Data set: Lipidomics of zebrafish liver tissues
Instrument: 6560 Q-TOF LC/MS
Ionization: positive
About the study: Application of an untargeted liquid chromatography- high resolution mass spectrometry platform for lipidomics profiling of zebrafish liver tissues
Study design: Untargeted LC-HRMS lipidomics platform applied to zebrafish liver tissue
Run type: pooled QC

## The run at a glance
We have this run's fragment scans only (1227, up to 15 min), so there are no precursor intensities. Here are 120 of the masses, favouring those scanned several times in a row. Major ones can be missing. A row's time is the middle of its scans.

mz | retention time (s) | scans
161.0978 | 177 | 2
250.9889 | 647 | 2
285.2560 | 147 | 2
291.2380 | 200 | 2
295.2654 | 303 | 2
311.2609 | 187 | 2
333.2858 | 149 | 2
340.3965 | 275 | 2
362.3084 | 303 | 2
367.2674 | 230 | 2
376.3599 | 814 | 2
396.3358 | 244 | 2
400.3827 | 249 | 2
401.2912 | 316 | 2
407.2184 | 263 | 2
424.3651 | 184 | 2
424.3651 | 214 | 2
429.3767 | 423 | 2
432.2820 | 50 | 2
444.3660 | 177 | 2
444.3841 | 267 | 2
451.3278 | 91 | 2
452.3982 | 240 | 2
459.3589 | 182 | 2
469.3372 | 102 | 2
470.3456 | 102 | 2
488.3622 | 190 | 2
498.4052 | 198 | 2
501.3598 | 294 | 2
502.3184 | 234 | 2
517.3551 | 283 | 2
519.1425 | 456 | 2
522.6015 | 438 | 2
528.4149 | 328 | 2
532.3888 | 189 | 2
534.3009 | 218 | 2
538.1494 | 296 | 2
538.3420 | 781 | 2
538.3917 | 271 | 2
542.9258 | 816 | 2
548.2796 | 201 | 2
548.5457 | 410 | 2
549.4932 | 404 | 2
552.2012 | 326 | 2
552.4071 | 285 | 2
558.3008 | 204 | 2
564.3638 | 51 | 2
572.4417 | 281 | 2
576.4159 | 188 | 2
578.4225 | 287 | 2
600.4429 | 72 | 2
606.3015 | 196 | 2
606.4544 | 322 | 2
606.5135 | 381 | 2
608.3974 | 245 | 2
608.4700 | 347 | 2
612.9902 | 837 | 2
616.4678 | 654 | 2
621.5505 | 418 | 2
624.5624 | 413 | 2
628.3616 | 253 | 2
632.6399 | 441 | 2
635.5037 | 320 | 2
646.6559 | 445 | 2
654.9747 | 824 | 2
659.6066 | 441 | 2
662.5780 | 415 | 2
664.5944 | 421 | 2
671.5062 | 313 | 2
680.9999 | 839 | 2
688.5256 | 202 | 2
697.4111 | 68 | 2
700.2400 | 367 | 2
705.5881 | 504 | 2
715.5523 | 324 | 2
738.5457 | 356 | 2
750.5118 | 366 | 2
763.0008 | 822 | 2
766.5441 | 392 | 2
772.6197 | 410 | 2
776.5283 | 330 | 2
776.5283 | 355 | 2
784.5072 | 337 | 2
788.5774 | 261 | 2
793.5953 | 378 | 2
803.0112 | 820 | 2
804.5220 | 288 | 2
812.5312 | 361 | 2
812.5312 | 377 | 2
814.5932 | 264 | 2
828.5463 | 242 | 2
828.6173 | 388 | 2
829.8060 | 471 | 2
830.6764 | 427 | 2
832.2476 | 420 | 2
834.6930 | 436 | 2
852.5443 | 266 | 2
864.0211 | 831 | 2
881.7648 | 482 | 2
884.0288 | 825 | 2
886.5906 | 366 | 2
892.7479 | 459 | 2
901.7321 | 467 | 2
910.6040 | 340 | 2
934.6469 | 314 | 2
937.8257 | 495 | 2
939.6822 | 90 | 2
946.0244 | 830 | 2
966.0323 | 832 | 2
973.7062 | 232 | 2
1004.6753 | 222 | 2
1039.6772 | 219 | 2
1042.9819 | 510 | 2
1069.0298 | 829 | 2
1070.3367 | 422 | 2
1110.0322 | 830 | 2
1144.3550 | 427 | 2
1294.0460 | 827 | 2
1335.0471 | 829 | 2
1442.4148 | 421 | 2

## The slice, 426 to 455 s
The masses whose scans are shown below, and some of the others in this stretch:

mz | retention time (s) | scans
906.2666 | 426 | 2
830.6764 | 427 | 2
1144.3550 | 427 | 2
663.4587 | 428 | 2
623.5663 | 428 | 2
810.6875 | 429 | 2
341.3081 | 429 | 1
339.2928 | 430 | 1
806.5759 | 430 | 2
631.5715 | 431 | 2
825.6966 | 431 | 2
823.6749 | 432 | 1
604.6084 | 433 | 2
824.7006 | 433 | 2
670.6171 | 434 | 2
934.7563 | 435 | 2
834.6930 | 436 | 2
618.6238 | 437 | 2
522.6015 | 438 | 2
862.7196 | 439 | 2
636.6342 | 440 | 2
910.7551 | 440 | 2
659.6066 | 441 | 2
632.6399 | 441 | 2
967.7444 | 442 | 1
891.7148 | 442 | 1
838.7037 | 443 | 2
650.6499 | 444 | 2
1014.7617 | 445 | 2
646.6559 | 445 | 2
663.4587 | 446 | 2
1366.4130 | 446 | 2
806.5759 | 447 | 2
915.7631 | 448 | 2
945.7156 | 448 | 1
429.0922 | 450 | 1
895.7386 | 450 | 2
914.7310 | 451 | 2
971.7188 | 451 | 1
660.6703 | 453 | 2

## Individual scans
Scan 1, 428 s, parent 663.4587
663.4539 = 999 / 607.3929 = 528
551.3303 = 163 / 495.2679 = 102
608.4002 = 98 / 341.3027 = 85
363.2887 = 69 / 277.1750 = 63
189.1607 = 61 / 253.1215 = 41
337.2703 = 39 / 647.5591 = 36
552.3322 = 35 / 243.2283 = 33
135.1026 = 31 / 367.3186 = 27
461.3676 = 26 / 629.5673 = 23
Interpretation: [M+H]+ of C42H63O4P, probably Tris(2,4-di-tert-butylphenyl)phosphate, CC(C)(C)c1ccc(OP(=O)(Oc2ccc(C(C)(C)C)cc2C(C)(C)C)Oc2ccc(C(C)(C)C)cc2C(C)(C)C)c(C(C)(C)C)c1.
Peak formulas, by exact mass:
  495.2679 = C30H40O4P+
  551.3303 = C34H48O4P+
  607.3929 = C38H56O4P+
  608.4002 = C38H57O4P+•
  663.4539 = precursor
Possible structures for C42H63O4P [M+H]+ (probability):
  Tris(2,4-di-tert-butylphenyl)phosphate, CC(C)(C)c1ccc(OP(=O)(Oc2ccc(C(C)(C)C)cc2C(C)(C)C)Oc2ccc(C(C)(C)C)cc2C(C)(C)C)c(C(C)(C)C)c1 0.83
  none of these 0.17

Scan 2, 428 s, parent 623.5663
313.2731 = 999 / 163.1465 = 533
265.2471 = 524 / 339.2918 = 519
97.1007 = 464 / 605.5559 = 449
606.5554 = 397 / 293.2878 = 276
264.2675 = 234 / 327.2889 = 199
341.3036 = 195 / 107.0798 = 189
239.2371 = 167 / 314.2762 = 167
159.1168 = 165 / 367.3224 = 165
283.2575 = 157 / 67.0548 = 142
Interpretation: C39H75O5+; most likely C39H74O5 as [M+H]+. No structure assigned.

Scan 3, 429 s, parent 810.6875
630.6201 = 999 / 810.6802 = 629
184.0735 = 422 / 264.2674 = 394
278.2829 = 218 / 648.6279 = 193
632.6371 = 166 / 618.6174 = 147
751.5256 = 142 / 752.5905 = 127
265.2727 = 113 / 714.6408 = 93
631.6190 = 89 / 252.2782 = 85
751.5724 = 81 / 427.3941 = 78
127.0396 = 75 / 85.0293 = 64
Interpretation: hexosylceramide; HexCer 42:2;O2; C48H91NO8; [M+H]+.
Peak formulas, by exact mass:
  85.0293 = C4H5O2+
  127.0396 = C6H7O3+
  264.2674 = C18H34N+
  278.2829 = C19H36N+
  427.3941 = C30H51O+
  618.6174 = C41H80NO2+
  630.6201 = C42H80NO2+
  631.6190 = C46H79+
  632.6371 = C42H82NO2+
  648.6279 = C42H82NO3+
  714.6408 = C46H84NO4+
  810.6802 = precursor

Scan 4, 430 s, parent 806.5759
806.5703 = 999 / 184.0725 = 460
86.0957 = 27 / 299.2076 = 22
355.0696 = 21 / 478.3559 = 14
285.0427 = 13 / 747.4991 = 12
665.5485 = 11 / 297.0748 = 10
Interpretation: C46H81NO8P+; most likely C46H80NO8P as [M+H]+. No structure assigned.
Peak formulas, by exact mass:
  86.0957 = C5H12N+
  184.0725 = C5H15NO4P+
  806.5703 = precursor

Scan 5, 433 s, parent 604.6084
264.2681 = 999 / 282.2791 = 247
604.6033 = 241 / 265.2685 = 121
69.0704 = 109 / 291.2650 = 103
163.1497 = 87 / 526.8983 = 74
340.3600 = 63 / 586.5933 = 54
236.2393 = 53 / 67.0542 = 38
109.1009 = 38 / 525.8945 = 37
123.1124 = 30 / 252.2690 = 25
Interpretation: Lipid: Cer 18:1;O2/22:0 (C40H79NO3, [M+H-H2O]+). Double-bond positions are not determined.
Peak formulas, by exact mass:
  69.0704 = C5H9+
  264.2681 = C18H34N+
  282.2791 = C18H36NO+
  586.5933 = C40H76NO+
  604.6033 = precursor

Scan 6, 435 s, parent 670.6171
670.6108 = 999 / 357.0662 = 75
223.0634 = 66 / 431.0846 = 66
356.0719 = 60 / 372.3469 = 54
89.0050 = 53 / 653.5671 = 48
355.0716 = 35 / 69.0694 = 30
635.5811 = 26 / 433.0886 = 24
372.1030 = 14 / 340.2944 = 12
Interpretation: Composition C42H81NNaO3+; not identified further. Another ion of the same compound would help confirm this.

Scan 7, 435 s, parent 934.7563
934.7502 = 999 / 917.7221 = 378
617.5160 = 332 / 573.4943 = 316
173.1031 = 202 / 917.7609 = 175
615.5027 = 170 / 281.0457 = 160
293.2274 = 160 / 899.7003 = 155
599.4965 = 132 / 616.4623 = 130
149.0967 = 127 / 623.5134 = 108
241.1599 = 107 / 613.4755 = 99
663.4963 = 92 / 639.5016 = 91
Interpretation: Best ion formula, uncertain: C57H101NNaO7+. Another ion of the same compound would help confirm this.
Peak formulas, by exact mass:
  149.0967 = C10H13O+
  241.1599 = C17H21O+
  293.2274 = C22H29+
  599.4965 = C37H68NaO4+
  613.4755 = C37H66NaO5+
  617.5160 = C39H69O5+
  623.5134 = C37H69NO6+•
  639.5016 = C41H67O5+
  663.4963 = C41H68NaO5+
  917.7221 = C57H98NaO7+
  934.7502 = precursor

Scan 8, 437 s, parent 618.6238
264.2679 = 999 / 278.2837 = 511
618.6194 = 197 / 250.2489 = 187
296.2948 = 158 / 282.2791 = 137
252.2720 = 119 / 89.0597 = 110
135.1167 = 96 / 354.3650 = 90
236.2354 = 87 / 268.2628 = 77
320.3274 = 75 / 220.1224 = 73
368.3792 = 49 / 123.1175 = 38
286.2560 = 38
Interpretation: Composition C41H80NO2+; not identified further.
Peak formulas, by exact mass:
  135.1167 = C10H15+
  264.2679 = C18H34N+
  268.2628 = C17H34NO+
  278.2837 = C19H36N+
  282.2791 = C18H36NO+
  296.2948 = C19H38NO+
  618.6194 = precursor

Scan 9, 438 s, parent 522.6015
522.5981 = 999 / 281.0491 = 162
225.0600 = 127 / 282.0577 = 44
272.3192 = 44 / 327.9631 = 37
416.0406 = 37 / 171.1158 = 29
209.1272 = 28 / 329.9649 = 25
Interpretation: Best ion formula, uncertain: C36H76N+.

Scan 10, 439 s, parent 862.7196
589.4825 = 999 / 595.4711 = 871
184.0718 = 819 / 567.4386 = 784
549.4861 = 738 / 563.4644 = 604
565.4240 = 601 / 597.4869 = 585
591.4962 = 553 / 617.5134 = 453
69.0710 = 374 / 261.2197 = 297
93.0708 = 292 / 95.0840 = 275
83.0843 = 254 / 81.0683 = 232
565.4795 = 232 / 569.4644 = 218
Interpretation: Small ions: 93.0708 C7H9+.

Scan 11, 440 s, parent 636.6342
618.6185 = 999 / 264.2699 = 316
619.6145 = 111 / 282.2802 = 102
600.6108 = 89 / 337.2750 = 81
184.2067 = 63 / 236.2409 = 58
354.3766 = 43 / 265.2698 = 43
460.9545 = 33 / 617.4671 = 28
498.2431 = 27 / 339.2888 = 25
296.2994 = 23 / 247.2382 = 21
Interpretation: Level 3: Cer 18:1;O2/23:0 | C41H81NO3 | [M+H]+.
Peak formulas, by exact mass:
  184.2067 = C12H26N+
  264.2699 = C18H34N+
  282.2802 = C18H36NO+
  337.2750 = C21H37O3+
  600.6108 = C41H78NO+
  618.6185 = C41H80NO2+

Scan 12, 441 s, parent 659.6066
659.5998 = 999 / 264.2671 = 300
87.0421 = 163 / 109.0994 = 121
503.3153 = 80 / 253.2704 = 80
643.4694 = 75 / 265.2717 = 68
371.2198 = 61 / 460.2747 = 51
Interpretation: Best ion formula, uncertain: C43H79O4+. A better scan would help confirm this.

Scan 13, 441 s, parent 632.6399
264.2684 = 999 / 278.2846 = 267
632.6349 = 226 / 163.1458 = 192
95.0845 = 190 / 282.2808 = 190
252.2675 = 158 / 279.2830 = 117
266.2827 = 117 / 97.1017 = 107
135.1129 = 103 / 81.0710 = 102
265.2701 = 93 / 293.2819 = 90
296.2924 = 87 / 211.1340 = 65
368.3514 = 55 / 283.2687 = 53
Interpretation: Composition C42H82NO2+; not identified further.
Peak formulas, by exact mass:
  95.0845 = C7H11+
  97.1017 = C7H13+
  252.2675 = C17H34N+
  264.2684 = C18H34N+
  266.2827 = C18H36N+
  278.2846 = C19H36N+
  293.2819 = C20H37O+
  368.3514 = C23H46NO2+
  632.6349 = precursor

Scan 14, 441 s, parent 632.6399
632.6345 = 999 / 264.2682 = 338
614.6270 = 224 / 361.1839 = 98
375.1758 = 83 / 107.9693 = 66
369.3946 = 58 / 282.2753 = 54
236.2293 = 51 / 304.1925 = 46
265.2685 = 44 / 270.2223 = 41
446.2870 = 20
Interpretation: Best ion formula, uncertain: C42H82NO2+.

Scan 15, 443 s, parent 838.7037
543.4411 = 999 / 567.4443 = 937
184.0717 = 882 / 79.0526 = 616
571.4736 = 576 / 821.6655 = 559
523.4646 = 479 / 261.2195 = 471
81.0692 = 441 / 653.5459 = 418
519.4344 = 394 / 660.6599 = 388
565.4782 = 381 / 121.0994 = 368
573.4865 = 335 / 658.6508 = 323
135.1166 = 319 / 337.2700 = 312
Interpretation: Small ions: 135.1166 C10H15+, 81.0692 C6H9+.

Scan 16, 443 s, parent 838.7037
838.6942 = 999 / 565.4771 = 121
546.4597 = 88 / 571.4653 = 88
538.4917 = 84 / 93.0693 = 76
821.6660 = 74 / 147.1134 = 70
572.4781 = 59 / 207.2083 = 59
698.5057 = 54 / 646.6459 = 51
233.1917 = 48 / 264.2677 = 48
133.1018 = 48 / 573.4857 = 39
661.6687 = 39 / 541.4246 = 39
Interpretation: Best ion formula, uncertain: C53H92NO6+. A better scan would help confirm this.
Peak formulas, by exact mass:
  93.0693 = C7H9+
  133.1018 = C10H13+
  264.2677 = C18H34N+
  541.4246 = C35H57O4+
  572.4781 = C37H64O4+•
  573.4857 = C37H65O4+
  646.6459 = C43H84NO2+
  821.6660 = C53H89O6+
  838.6942 = precursor

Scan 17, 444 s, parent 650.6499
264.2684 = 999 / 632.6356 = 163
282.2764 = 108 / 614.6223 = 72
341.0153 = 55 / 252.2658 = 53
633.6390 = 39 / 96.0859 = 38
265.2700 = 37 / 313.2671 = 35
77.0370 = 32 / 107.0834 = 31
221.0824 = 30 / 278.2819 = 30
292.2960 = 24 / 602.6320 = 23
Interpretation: ceramide; Cer 18:1;O2/24:0; C42H83NO3; [M+H]+.
Peak formulas, by exact mass:
  264.2684 = C18H34N+
  614.6223 = C42H80NO+
  632.6356 = C42H82NO2+

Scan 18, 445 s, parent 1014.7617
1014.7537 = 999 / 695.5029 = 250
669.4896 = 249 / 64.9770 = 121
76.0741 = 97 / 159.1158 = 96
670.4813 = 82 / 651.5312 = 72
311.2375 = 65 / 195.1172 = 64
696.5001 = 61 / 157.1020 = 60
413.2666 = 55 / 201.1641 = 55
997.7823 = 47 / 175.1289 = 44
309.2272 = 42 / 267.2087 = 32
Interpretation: Best ion formula, uncertain: C67H100NO6+.
Peak formulas, by exact mass:
  157.1020 = C12H13+
  159.1158 = C12H15+
  195.1172 = C15H15+
  201.1641 = C15H21+
  267.2087 = C20H27+
  309.2272 = C15H33O6+
  311.2375 = C22H31O+
  413.2666 = C26H37O4+
  651.5312 = C43H71O4+
  670.4813 = C44H64NO4+
  695.5029 = C47H67O4+
  696.5001 = C46H66NO4+
  1014.7537 = precursor

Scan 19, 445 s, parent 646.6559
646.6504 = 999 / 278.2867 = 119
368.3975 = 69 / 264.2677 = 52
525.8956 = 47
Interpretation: Best ion formula, uncertain: C43H84NO2+. A better scan would help confirm this.

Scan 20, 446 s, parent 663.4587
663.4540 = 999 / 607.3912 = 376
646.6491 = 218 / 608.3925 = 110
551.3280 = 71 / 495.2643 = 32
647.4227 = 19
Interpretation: [M+H]+ of C42H63O4P, probably Tris(2,4-di-tert-butylphenyl)phosphate, CC(C)(C)c1ccc(OP(=O)(Oc2ccc(C(C)(C)C)cc2C(C)(C)C)Oc2ccc(C(C)(C)C)cc2C(C)(C)C)c(C(C)(C)C)c1.
Peak formulas, by exact mass:
  495.2643 = C30H40O4P+
  551.3280 = C34H48O4P+
  607.3912 = C38H56O4P+
  647.4227 = C41H60O4P+
  663.4540 = precursor
Possible structures for C42H63O4P [M+H]+ (probability):
  Tris(2,4-di-tert-butylphenyl)phosphate, CC(C)(C)c1ccc(OP(=O)(Oc2ccc(C(C)(C)C)cc2C(C)(C)C)Oc2ccc(C(C)(C)C)cc2C(C)(C)C)c(C(C)(C)C)c1 0.83
  none of these 0.17

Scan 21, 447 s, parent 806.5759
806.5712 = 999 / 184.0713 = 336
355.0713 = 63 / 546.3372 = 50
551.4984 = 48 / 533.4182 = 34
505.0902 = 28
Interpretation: Best ion formula, uncertain: C46H81NO8P+. A better scan would help confirm this.

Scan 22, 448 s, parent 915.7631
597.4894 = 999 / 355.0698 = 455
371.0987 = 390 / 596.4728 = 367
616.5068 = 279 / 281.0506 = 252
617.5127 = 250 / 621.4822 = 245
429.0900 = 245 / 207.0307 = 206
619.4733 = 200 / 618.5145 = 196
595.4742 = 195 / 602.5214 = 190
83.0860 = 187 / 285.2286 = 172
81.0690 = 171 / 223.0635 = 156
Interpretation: Small ions: 83.0860 C6H11+.

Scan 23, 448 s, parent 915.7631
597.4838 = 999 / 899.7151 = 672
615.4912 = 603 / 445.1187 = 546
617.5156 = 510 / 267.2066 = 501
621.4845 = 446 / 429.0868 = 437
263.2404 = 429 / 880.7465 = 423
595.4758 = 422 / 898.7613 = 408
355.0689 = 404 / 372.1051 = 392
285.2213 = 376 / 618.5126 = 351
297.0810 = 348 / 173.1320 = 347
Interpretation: Small ions: 173.1320 C13H17+.

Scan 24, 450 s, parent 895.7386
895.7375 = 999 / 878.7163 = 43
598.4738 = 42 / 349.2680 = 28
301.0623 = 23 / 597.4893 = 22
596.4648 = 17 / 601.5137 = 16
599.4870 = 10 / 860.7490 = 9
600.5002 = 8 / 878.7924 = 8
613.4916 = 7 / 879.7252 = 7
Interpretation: Best ion formula, uncertain: C55H100NaO7+. Another ion of the same compound would help confirm this.

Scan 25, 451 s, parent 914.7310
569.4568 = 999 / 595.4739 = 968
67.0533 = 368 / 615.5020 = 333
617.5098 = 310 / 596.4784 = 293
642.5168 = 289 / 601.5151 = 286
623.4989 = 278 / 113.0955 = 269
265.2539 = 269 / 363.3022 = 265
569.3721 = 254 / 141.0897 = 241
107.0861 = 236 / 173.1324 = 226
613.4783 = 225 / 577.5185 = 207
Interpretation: Best ion formula, uncertain: C59H96NO6+. Likely class: Glycerolipids.
Peak formulas, by exact mass:
  67.0533 = C5H7+
  107.0861 = C8H11+
  113.0955 = C7H13O+
  173.1324 = C13H17+
  265.2539 = C18H33O+
  363.3022 = C27H39+
  569.3721 = C34H51NO6+•
  569.4568 = C37H61O4+
  577.5185 = C37H69O4+
  601.5151 = C39H69O4+
  613.4783 = C39H65O5+
  615.5020 = C42H65NO2+•
  617.5098 = C39H69O5+
  623.4989 = C41H67O4+
  642.5168 = C41H70O5+•

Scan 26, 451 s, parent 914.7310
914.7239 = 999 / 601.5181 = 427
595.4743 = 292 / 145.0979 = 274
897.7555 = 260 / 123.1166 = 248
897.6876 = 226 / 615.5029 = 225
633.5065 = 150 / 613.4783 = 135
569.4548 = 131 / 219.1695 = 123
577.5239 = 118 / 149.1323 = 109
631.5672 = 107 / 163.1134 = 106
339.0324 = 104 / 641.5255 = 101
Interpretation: Best ion formula, uncertain: C59H96NO6+. Likely class: Glycerolipids.
Peak formulas, by exact mass:
  123.1166 = C9H15+
  149.1323 = C11H17+
  569.4548 = C37H61O4+
  577.5239 = C40H67NO+•
  601.5181 = C39H69O4+
  613.4783 = C39H65O5+
  615.5029 = C42H65NO2+•
  631.5672 = C41H75O4+
  633.5065 = C39H69O6+
  641.5255 = C45H69O2+
  914.7239 = precursor

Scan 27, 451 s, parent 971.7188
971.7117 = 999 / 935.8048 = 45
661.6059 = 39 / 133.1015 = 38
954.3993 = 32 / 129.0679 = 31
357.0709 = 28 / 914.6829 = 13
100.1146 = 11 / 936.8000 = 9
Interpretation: Composition C63H96NaO6+; not identified further. Another ion of the same compound would help confirm this.

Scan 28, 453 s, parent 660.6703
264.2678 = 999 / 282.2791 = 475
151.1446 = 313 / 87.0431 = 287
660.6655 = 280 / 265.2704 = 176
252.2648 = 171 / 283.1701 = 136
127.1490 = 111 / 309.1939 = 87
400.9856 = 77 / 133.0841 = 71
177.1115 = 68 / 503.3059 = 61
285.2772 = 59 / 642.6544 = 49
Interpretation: The fragments point to ceramide: Cer 18:1;O2/26:0, C44H87NO3, [M+H-H2O]+.
Peak formulas, by exact mass:
  87.0431 = C4H7O2+
  127.1490 = C9H19+
  264.2678 = C18H34N+
  282.2791 = C18H36NO+
  285.2772 = C18H37O2+
  642.6544 = C44H84NO+
  660.6655 = precursor

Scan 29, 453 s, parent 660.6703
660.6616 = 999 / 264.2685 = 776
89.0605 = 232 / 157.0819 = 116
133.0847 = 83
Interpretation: A weak lead: Cer 44:1;O2, C44H87NO3, [M+H-H2O]+.
Peak formulas, by exact mass:
  264.2685 = C18H34N+
  660.6616 = precursor

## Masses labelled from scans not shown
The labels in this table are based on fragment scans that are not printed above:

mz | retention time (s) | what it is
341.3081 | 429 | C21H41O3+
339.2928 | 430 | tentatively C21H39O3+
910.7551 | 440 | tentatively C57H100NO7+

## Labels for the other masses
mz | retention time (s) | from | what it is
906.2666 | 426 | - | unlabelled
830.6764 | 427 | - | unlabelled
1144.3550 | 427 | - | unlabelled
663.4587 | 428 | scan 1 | likely Tris(2,4-di-tert-butylphenyl)phosphate, C42H63O4P [M+H]+, usually a lab contaminant
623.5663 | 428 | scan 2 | probably C39H74O5 [M+H]+
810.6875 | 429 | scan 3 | HexCer 42:2;O2, C48H91NO8 [M+H]+
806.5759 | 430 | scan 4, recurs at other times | probably C46H80NO8P [M+H]+ (perhaps background, or a peak's tail)
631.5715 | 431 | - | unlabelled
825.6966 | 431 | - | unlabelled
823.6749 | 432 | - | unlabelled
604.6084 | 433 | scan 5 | Cer 18:1;O2/22:0, C40H79NO3 [M+H-H2O]+
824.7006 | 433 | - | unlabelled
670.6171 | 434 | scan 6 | probably C42H81NNaO3+
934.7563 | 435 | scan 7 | tentatively C57H101NNaO7+
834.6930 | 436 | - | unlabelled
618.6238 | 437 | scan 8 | C41H80NO2+
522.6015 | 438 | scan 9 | tentatively C36H76N+
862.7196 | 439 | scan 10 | unlabelled
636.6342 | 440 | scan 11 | Cer 18:1;O2/23:0, C41H81NO3 [M+H]+
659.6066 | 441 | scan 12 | tentatively C43H79O4+
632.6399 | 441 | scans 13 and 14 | C42H82NO2+
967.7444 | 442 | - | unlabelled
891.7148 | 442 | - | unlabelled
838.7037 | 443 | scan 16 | tentatively C53H92NO6+
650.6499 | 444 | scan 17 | Cer 18:1;O2/24:0, C42H83NO3 [M+H]+
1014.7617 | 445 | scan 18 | tentatively C67H100NO6+
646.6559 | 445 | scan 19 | tentatively C43H84NO2+
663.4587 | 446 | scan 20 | likely Tris(2,4-di-tert-butylphenyl)phosphate, C42H63O4P [M+H]+, usually a lab contaminant
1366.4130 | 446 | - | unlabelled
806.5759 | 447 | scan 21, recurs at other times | tentatively C46H81NO8P+ (perhaps background, or a peak's tail)
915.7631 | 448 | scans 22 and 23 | unlabelled
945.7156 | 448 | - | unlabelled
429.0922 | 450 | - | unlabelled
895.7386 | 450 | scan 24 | tentatively C55H100NaO7+
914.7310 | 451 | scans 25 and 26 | tentatively C59H96NO6+
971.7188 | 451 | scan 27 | probably C63H96NaO6+
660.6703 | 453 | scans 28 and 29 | Cer 18:1;O2/26:0, C44H87NO3 [M+H-H2O]+